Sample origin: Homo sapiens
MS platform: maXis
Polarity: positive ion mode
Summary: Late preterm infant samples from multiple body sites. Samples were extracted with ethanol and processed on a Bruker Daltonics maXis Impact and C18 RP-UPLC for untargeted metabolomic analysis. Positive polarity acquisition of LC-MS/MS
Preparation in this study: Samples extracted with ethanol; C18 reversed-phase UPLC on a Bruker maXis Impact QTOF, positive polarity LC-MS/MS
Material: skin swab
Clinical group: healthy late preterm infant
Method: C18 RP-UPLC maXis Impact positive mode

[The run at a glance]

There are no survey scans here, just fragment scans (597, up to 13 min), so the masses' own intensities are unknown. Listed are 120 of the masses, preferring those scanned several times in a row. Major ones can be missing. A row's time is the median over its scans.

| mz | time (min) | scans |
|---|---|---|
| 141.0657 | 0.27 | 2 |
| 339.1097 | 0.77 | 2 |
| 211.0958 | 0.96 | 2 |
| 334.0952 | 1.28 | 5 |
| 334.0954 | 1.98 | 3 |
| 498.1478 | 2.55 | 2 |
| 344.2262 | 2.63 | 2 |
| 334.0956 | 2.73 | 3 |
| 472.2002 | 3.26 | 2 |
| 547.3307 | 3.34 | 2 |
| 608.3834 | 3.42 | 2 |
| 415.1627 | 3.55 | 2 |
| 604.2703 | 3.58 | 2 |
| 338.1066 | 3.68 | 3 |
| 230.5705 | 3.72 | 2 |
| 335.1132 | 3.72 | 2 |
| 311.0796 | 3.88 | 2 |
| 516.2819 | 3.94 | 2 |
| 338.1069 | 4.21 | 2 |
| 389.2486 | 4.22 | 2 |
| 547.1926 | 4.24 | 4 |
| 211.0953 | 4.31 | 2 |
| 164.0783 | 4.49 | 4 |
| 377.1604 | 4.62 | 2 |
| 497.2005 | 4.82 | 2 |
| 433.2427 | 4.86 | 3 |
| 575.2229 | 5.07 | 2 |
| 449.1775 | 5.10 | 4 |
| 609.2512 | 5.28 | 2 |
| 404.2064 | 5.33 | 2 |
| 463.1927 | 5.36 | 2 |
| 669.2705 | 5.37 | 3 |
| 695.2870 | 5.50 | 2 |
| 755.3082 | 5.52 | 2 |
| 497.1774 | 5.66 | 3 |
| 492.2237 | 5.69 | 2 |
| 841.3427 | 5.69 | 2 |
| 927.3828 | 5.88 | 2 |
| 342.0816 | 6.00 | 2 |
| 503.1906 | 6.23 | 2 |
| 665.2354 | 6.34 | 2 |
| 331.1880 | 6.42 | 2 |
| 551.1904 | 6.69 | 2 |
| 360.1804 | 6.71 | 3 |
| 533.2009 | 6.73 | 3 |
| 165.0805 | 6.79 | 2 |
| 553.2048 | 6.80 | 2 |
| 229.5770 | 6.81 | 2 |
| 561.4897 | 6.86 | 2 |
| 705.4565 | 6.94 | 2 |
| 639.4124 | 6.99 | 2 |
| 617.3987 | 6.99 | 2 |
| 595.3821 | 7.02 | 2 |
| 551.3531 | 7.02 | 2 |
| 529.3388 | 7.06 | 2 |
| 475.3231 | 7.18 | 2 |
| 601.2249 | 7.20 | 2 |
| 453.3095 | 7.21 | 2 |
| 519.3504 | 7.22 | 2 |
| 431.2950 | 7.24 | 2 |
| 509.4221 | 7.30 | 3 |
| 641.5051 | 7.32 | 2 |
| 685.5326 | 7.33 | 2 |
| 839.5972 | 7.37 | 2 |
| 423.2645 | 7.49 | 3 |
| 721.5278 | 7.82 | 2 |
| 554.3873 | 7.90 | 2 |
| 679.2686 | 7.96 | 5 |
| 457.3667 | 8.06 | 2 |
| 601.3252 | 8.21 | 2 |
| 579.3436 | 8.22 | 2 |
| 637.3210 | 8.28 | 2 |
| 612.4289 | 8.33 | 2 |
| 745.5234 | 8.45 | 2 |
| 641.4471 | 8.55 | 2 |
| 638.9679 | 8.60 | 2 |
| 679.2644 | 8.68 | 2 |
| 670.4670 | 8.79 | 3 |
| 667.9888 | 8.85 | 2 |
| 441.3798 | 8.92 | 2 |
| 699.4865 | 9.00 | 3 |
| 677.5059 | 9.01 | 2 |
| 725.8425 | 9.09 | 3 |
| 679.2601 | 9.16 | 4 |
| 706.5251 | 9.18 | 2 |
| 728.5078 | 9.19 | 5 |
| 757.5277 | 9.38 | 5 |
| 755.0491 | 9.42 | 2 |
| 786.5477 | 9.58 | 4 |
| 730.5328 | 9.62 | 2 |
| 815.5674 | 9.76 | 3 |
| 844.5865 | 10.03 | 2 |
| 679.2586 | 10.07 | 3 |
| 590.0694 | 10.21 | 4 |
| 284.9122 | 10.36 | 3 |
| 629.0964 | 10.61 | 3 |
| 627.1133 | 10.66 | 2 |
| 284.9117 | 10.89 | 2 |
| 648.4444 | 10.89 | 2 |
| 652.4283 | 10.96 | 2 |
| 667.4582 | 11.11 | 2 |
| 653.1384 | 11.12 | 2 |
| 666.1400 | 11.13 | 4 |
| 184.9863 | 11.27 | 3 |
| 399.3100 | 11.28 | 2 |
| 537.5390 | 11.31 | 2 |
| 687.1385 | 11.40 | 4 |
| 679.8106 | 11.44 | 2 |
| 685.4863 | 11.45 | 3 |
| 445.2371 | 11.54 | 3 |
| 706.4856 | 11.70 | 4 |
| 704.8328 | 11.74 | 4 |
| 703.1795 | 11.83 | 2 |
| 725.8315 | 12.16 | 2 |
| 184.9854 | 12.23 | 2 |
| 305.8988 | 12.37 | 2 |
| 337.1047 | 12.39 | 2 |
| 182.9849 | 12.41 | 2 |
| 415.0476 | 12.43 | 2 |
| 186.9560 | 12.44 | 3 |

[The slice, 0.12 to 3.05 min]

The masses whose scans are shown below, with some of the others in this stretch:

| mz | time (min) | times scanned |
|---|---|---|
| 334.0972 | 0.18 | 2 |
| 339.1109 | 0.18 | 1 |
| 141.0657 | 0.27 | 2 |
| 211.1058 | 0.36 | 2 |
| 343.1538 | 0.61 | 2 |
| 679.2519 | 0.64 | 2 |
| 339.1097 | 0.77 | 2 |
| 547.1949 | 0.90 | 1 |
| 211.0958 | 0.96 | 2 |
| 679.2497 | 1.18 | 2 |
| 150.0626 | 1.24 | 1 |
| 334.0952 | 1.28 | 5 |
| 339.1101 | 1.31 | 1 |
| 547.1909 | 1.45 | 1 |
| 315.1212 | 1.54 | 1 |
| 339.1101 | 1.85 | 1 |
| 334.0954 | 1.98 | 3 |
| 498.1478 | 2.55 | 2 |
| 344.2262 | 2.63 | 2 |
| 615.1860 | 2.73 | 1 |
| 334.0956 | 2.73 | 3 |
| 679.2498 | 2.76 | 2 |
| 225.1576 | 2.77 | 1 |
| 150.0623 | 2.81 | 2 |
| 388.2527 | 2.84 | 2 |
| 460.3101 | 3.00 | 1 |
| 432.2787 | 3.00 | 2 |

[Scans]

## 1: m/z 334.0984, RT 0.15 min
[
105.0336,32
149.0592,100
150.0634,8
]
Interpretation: No confident match or formula.

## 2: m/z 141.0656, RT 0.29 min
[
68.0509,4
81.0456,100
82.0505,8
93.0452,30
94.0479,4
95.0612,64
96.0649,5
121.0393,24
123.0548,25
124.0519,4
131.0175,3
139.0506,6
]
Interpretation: Tentatively imidazole propionate, O=C(O)CCc1c[nH]cn1 (C6H8N2O2, [M+H]+). Confidence 0.69.
Peak assignments: 68.0509 C4H6N+ loss of C2H3NO2; 81.0456 C4H5N2+ loss of C2H4O2; 93.0452 C5H5N2+ loss of CH4O2; 95.0612 C5H7N2+ loss of CH2O2; 123.0548 C6H7N2O+ loss of H2O
Structure candidates for C6H8N2O2 [M+H]+, most likely first: imidazole propionate, O=C(O)CCc1c[nH]cn1 0.69; none of these 0.31

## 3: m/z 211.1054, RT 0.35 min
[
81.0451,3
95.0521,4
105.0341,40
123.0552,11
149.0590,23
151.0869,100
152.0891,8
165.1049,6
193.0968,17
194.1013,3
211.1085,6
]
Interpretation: Tentative composition C10H15N2O3+. Confidence 0.51.
Peak assignments: 105.0341 C7H5O+ loss of C3H10N2O2; 123.0552 C6H7N2O+ loss of C4H8O2; 149.0590 C9H9O2+ loss of CH6N2O; 151.0869 C8H11N2O+ loss of C2H4O2; 193.0968 C10H13N2O2+ loss of H2O; 211.1085 precursor

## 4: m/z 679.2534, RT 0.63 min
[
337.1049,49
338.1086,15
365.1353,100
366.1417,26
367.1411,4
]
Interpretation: Ranked ion formulas (unconfirmed): C40H39O10+ 0.17.

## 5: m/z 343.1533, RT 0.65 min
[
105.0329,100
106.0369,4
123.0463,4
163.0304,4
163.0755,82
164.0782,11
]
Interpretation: Tentatively Di(propylene glycol) dibenzoate, CC(COCC(C)OC(=O)c1ccccc1)OC(=O)c1ccccc1 (C20H22O5, [M+H]+). Confidence 0.61. Likely class: Benzene and substituted derivatives.
Peak assignments: 105.0329 C7H5O+; 163.0755 C10H11O2+ loss of C10H12O3
Structure candidates for C20H22O5 [M+H]+, most likely first: Di(propylene glycol) dibenzoate, CC(COCC(C)OC(=O)c1ccccc1)OC(=O)c1ccccc1 0.61; 2-(2-benzoyloxypropoxy)propyl benzoate, CC(COC(=O)c1ccccc1)OCC(C)OC(=O)c1ccccc1 0.11; 3-(3-benzoyloxypropoxy)propyl benzoate, O=C(OCCCOCCCOC(=O)c1ccccc1)c1ccccc1 0.10; 2-(1-benzoyloxypropan-2-yloxy)propyl benzoate, CC(COC(=O)c1ccccc1)OC(C)COC(=O)c1ccccc1 0.09; none of these 0.09

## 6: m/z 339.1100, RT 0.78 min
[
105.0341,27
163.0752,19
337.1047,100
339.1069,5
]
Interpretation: Tentatively Diethylene glycol dibenzoate, O=C(OCCOCCOC(=O)c1ccccc1)c1ccccc1 (C18H18O5, [M+Na]+). The selected precursor is its M+2 isotope peak. Confidence 0.64.

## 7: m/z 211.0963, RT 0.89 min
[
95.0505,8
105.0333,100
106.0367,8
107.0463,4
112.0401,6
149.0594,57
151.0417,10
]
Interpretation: Likely 2-(2-Hydroxyethoxy)ethyl benzoate, O=C(OCCOCCO)c1ccccc1 (C11H14O4, [M+H]+). Confidence 0.74.
Peak assignments: 95.0505 C6H7O+ loss of C5H8O3; 105.0333 C7H5O+ benzoyl; 149.0594 C9H9O2+ (*CCOC(=O)c1ccccc1)
Structure candidates for C11H14O4 [M+H]+, most likely first: 2-(2-Hydroxyethoxy)ethyl benzoate, O=C(OCCOCCO)c1ccccc1 0.74; none of these 0.26

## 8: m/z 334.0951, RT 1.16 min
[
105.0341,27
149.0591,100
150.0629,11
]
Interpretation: No annotation.

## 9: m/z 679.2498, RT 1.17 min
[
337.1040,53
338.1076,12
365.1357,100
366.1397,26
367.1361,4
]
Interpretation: Ranked ion formulas (unconfirmed): C29H43O18+ 0.10.

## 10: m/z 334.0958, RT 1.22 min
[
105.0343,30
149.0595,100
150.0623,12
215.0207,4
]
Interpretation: No confident match or formula.

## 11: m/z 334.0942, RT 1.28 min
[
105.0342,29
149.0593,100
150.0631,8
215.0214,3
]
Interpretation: Not annotated.

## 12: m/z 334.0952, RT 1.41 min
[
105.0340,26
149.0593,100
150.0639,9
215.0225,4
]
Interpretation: Ranked ion formulas (unconfirmed): C15H17N3O4P+ 0.09.

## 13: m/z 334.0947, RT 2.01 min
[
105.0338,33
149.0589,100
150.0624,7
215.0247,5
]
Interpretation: Ranked ion formulas (unconfirmed): C15H17N3O4P+ 0.09.

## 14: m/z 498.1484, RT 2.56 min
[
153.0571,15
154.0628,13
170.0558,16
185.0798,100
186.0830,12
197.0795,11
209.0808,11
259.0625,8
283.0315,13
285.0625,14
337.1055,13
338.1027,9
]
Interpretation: Tentative composition C19H29N3NaO9S+. This ion alone may not settle the call. Confidence 0.87.

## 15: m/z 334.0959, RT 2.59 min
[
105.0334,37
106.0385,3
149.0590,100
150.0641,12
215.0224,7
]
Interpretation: Ranked ion formulas (unconfirmed): C15H17N3O4P+ 0.11.

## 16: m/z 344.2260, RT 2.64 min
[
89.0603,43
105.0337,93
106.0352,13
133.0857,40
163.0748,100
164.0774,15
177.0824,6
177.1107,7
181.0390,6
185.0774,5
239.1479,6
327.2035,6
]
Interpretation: Likely heptaethylene glycol, OCCOCCOCCOCCOCCOCCOCCO (C14H30O8, [M+NH4]+). Confidence 0.88.
Peak assignments: 89.0603 C4H9O2+ (*CCOCCO); 105.0337 C7H5O+; 133.0857 C6H13O3+ (*CCOCCOCCO); 163.0748 C10H11O2+; 177.1107 C8H17O4+ (*CCOCCOCCOCCO); 239.1479 C10H23O6+ (*OCCOCCOCCOCCOCCO); 327.2035 C14H31O8+ loss of NH3
Structure candidates for C14H30O8 [M+NH4]+, most likely first: heptaethylene glycol, OCCOCCOCCOCCOCCOCCOCCO 0.88; none of these 0.12

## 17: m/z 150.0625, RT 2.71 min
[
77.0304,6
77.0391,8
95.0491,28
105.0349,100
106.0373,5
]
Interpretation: Ion formula C9H9O2+; adduct and structure open. The selected precursor is its M+1 isotope peak. Confidence 0.96.

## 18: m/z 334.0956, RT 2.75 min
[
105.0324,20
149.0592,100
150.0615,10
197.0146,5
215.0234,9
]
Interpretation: Unknown.

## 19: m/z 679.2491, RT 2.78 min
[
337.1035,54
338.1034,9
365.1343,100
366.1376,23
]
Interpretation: Ranked ion formulas (unconfirmed): C29H43O18+ 0.14.

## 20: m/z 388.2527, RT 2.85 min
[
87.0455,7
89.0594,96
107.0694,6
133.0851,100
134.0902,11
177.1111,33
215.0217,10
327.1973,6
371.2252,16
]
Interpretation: Likely Octaethylene glycol, OCCOCCOCCOCCOCCOCCOCCOCCO (C16H34O9, [M+NH4]+). Confidence 0.89.
Peak assignments: 87.0455 C4H7O2+; 89.0594 C4H9O2+ (*CCOCCO); 107.0694 C4H11O3+ (*OCCOCCO); 133.0851 C6H13O3+ (*CCOCCOCCO); 177.1111 C8H17O4+ (*CCOCCOCCOCCO); 371.2252 C16H35O9+ loss of NH3
Structure candidates for C16H34O9 [M+NH4]+, most likely first: Octaethylene glycol, OCCOCCOCCOCCOCCOCCOCCOCCO 0.89; none of these 0.11

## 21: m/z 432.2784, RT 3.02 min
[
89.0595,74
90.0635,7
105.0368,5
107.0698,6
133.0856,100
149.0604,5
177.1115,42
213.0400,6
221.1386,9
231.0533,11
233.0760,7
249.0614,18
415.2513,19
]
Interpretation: Likely Nonaethylene glycol, OCCOCCOCCOCCOCCOCCOCCOCCOCCO (C18H38O10, [M+NH4]+). Confidence 0.85. Likely class: Organooxygen compounds.
Peak assignments: 89.0595 C4H9O2+ (*CCOCCO); 107.0698 C4H11O3+ (*OCCOCCO); 133.0856 C6H13O3+ (*CCOCCOCCO); 149.0604 C9H9O2+; 177.1115 C8H17O4+ (*CCOCCOCCOCCO); 221.1386 C10H21O5+ (*CCOCCOCCOCCOCCO); 415.2513 C18H39O10+ loss of NH3
Structure candidates for C18H38O10 [M+NH4]+, most likely first: Nonaethylene glycol, OCCOCCOCCOCCOCCOCCOCCOCCOCCO 0.85; none of these 0.15

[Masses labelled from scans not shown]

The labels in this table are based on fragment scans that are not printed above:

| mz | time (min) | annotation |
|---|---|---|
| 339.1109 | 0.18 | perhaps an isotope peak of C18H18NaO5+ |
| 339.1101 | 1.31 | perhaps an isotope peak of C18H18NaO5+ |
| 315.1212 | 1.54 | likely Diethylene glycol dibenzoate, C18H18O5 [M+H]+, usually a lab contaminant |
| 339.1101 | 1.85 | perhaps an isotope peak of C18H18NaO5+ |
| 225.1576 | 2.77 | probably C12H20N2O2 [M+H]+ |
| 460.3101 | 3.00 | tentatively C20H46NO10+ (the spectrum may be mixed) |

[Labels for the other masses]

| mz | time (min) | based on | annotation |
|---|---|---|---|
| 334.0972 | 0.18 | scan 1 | unlabelled |
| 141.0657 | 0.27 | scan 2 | tentatively imidazole propionate, C6H8N2O2 [M+H]+ |
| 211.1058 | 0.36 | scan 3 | tentatively C10H15N2O3+ |
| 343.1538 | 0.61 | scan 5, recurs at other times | tentatively Di(propylene glycol) dibenzoate, C20H22O5 [M+H]+, usually a lab contaminant (perhaps background, or a peak's tail) |
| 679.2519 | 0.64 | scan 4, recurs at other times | unlabelled (perhaps background, or a peak's tail) |
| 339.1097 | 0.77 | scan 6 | perhaps an isotope peak of C18H18NaO5+ |
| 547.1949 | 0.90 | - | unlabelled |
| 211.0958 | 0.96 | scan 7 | likely 2-(2-Hydroxyethoxy)ethyl benzoate, C11H14O4 [M+H]+, usually a lab contaminant |
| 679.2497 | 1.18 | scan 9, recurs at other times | unlabelled (perhaps background, or a peak's tail) |
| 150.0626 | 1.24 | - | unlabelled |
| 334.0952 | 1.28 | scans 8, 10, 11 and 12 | unlabelled |
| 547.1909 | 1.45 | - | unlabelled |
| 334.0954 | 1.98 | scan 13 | unlabelled |
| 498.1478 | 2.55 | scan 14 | tentatively C19H29N3NaO9S+ |
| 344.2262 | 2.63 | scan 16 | likely heptaethylene glycol, C14H30O8 [M+NH4]+, usually a lab contaminant |
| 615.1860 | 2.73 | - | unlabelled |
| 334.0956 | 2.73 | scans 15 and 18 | unlabelled |
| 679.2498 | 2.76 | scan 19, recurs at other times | unlabelled (perhaps background, or a peak's tail) |
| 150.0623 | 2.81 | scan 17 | perhaps an isotope peak of C9H9O2+ |
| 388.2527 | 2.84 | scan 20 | likely Octaethylene glycol, C16H34O9 [M+NH4]+, usually a lab contaminant |
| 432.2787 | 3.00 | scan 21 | likely Nonaethylene glycol, C18H38O10 [M+NH4]+, usually a lab contaminant |